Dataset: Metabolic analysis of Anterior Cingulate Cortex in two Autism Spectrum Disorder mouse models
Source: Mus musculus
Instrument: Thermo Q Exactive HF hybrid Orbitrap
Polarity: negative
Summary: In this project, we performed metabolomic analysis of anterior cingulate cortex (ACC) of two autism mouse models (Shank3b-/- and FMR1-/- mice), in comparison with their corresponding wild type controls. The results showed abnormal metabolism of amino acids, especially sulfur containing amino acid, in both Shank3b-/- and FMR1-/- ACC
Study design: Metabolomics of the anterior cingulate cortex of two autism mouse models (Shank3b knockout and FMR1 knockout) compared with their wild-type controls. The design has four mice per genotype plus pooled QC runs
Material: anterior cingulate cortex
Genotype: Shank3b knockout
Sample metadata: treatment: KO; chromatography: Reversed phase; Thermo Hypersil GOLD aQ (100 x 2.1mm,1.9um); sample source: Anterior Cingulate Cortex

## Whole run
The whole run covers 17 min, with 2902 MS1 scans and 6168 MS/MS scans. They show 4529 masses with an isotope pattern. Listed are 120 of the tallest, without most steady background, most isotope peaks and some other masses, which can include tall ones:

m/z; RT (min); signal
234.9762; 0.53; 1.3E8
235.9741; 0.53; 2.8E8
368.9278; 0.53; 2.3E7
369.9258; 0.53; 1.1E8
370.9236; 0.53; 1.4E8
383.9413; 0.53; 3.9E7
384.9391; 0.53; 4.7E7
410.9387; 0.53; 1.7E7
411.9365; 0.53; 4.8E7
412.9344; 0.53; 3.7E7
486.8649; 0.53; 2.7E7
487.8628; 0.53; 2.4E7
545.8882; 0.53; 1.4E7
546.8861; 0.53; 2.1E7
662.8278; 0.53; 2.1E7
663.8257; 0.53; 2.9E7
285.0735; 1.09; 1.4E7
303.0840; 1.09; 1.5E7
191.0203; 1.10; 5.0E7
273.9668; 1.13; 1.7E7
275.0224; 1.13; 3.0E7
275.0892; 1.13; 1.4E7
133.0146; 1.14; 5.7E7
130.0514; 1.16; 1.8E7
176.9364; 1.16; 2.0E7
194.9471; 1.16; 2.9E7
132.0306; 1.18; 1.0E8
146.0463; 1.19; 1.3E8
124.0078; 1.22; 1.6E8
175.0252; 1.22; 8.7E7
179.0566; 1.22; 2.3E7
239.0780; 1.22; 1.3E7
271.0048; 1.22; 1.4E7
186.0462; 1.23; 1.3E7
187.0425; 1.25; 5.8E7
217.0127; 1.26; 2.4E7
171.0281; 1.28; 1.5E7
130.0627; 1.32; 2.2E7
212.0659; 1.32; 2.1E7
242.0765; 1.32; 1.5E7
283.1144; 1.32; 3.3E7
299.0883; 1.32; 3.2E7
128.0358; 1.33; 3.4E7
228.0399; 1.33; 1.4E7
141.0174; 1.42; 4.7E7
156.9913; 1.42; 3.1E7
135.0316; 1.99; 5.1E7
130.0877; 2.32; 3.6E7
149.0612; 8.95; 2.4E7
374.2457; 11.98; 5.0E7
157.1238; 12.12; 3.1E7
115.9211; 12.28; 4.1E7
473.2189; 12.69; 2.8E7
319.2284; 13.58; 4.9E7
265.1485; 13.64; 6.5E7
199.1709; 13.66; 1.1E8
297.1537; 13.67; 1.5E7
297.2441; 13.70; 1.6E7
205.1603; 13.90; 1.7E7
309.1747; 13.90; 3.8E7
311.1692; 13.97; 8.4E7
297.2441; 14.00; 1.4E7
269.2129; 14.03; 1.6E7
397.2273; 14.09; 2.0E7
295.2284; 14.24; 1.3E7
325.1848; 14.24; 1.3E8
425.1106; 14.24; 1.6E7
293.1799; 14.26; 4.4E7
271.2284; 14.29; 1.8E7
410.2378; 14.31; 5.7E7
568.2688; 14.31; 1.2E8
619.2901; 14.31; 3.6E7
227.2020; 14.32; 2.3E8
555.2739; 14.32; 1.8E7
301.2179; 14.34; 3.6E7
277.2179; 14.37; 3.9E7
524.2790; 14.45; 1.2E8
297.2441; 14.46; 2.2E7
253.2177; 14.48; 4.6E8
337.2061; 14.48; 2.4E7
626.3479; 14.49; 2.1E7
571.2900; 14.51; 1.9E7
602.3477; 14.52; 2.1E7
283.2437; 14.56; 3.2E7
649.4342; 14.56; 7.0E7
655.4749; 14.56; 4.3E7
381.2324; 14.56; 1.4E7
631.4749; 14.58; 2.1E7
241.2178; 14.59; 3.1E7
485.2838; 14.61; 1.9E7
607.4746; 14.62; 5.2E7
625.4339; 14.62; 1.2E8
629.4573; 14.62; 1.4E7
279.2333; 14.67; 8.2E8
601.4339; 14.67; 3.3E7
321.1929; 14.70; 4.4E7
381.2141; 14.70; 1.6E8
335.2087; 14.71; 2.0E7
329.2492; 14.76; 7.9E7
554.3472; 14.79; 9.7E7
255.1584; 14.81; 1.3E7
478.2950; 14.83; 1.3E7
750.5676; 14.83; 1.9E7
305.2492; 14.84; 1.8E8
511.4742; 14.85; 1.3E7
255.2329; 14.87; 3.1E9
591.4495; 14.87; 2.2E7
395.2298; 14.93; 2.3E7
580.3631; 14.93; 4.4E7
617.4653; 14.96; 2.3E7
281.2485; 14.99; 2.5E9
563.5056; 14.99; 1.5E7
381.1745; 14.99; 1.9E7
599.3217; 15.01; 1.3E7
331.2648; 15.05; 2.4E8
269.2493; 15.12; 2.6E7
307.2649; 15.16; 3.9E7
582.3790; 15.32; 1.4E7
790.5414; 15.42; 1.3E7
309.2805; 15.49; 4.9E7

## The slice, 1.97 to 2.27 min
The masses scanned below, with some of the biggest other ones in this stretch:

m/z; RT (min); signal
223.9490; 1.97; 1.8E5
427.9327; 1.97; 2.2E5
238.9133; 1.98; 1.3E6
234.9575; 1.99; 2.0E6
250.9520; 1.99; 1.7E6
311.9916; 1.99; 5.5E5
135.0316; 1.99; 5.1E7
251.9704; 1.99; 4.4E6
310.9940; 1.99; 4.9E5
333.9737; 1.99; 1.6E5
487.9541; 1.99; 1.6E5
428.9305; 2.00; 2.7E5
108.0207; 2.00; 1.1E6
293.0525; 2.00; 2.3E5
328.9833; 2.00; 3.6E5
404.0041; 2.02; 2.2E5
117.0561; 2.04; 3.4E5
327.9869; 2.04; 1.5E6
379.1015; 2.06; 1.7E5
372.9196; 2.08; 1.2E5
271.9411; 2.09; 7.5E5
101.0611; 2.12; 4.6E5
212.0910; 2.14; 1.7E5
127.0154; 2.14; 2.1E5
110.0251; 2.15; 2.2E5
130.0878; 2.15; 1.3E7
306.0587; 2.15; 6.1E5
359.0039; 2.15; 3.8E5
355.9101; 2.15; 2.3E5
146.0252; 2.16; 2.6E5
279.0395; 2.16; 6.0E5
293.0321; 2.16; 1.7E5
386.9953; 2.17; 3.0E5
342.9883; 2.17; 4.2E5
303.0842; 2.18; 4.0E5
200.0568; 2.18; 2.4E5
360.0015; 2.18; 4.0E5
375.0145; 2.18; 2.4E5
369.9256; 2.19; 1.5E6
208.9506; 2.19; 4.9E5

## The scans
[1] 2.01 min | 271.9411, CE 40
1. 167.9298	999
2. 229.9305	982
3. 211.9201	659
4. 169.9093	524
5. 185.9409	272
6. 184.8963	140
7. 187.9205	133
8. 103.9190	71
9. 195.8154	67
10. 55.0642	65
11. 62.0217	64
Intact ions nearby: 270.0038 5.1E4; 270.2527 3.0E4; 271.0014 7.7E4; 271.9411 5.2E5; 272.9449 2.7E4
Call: Likely inorganic or metal-containing ion. (p = 0.80)

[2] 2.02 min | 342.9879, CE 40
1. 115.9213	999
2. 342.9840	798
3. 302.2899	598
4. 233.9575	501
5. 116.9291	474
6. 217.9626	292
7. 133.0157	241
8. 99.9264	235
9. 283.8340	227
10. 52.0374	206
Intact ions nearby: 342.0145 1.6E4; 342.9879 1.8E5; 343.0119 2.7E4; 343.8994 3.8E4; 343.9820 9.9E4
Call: Likely inorganic or metal-containing ion. (p = 0.80)

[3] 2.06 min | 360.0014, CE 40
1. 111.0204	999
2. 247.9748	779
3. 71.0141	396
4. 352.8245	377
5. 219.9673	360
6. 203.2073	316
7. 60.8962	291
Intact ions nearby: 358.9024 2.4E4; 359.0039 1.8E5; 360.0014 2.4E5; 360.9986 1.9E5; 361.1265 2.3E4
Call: Likely inorganic or metal-containing ion. A better scan would help confirm this. (p = 0.78)

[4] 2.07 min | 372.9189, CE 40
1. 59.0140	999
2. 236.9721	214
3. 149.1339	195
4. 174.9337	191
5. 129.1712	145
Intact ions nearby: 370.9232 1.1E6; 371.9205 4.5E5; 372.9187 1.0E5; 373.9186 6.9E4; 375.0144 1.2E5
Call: Unassigned.

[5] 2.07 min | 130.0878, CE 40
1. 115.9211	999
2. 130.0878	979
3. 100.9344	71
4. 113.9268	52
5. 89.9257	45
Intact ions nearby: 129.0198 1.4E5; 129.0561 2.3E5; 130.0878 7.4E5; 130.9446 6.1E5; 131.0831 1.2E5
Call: Composition C6H12NO2-; not identified further. Some main peaks are unassigned, so the spectrum may be mixed.

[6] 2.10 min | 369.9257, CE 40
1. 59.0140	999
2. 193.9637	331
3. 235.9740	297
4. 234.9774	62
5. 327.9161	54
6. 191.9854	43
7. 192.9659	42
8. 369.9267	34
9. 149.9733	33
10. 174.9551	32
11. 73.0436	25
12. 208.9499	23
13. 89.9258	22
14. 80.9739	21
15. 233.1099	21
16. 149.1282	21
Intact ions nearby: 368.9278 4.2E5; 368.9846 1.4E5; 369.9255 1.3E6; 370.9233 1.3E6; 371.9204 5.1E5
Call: Likely inorganic or metal-containing ion. (p = 0.80)

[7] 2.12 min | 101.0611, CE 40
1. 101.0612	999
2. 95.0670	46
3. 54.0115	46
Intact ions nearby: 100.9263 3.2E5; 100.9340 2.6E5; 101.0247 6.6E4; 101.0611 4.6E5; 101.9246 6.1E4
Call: Composition C5H9O2-; not identified further. A better scan would help confirm this. The spectrum may be mixed.

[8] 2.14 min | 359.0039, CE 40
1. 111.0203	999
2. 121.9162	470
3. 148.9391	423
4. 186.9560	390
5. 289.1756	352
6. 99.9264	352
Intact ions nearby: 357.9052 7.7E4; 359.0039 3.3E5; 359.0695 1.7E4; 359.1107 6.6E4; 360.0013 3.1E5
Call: Likely inorganic or metal-containing ion. (p = 0.80)

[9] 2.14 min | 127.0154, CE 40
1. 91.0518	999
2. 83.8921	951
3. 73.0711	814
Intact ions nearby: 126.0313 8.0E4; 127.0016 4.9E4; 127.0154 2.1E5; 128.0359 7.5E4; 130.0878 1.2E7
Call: Ion formula probably C4H3N2O3-. Some main peaks are unassigned, so the spectrum may be mixed.

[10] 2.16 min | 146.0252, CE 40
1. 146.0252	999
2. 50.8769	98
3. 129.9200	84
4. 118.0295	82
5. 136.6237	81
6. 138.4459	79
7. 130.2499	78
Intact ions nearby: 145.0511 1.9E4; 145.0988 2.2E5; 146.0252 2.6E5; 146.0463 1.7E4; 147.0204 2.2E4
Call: Ion formula probably C8H4NO2-. A better scan would help confirm this.

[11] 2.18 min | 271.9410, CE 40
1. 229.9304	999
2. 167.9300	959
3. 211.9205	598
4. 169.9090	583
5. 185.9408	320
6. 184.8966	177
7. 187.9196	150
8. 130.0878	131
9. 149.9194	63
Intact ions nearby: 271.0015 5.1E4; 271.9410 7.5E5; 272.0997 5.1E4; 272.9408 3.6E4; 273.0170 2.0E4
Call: Likely inorganic or metal-containing ion. (p = 0.80)

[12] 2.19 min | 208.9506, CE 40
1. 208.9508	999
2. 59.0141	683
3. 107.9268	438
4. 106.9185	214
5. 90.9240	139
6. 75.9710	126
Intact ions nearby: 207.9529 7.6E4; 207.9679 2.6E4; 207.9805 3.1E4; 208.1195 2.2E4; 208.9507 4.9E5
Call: Likely inorganic or metal-containing ion. A better scan would help confirm this. (p = 0.78)

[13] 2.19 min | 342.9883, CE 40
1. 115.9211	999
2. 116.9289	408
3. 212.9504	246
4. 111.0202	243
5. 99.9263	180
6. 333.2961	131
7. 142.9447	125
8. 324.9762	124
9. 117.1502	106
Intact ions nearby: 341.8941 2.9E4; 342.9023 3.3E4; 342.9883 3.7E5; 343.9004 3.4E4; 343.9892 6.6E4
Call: Likely inorganic or metal-containing ion. (p = 0.80)

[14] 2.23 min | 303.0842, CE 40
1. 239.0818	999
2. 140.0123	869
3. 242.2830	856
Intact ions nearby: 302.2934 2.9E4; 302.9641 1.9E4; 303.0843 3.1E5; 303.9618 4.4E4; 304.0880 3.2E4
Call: Ion formula probably C11H15N2O8-.

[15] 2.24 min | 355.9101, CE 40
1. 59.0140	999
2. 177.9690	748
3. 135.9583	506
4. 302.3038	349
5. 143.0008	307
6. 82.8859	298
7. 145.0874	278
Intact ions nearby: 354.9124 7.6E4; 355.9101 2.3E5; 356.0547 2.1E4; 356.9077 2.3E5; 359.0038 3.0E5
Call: Likely inorganic or metal-containing ion. A better scan would help confirm this. (p = 0.78)

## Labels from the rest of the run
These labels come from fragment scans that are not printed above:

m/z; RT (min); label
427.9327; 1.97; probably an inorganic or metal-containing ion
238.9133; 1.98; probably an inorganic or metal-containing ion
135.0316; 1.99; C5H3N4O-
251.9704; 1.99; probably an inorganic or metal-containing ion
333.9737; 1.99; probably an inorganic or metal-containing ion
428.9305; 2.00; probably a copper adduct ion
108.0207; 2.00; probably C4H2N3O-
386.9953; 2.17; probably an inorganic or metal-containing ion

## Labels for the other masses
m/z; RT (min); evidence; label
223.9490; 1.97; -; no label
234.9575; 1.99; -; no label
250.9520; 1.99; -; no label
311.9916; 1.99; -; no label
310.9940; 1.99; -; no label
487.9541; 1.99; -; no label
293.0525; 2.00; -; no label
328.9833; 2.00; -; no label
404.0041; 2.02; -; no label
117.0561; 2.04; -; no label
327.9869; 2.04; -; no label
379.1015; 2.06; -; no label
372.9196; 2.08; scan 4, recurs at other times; no label (perhaps background, or a peak's tail)
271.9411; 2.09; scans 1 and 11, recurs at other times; probably an inorganic or metal-containing ion (perhaps background, or a peak's tail)
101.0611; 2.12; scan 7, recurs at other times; probably C5H9O2- (the spectrum may be mixed) (perhaps background, or a peak's tail)
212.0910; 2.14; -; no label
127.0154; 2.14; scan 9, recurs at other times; tentatively C4H3N2O3- (the spectrum may be mixed) (perhaps background, or a peak's tail)
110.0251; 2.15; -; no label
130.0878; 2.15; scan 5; probably C6H12NO2- (the spectrum may be mixed)
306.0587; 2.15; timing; probably [M+NO3]- of the molecule that gives 303.0842 (tentatively C9H12N2O6)
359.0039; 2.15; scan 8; probably an inorganic or metal-containing ion
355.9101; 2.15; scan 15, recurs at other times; probably an inorganic or metal-containing ion (perhaps background, or a peak's tail)
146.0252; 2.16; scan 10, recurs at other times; tentatively C8H4NO2- (perhaps background, or a peak's tail)
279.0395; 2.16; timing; probably [M+Cl]- of the molecule that gives 303.0842 (tentatively C9H12N2O6)
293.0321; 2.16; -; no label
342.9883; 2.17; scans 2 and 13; probably an inorganic or metal-containing ion
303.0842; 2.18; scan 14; tentatively C11H15N2O8-, which with 279.0395 and 306.0587 fits [M+CH3COO]- of C9H12N2O6
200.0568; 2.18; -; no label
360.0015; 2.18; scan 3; probably an inorganic or metal-containing ion
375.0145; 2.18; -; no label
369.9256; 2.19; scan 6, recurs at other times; probably an inorganic or metal-containing ion (perhaps background, or a peak's tail)
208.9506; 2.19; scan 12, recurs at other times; probably an inorganic or metal-containing ion (perhaps background, or a peak's tail)

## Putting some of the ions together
- At 2.18 min, 3 masses probably come from one molecule, C9H12N2O6: 303.0842 [M+CH3COO]-, 279.0395 [M+Cl]- and 306.0587 [M+NO3]-.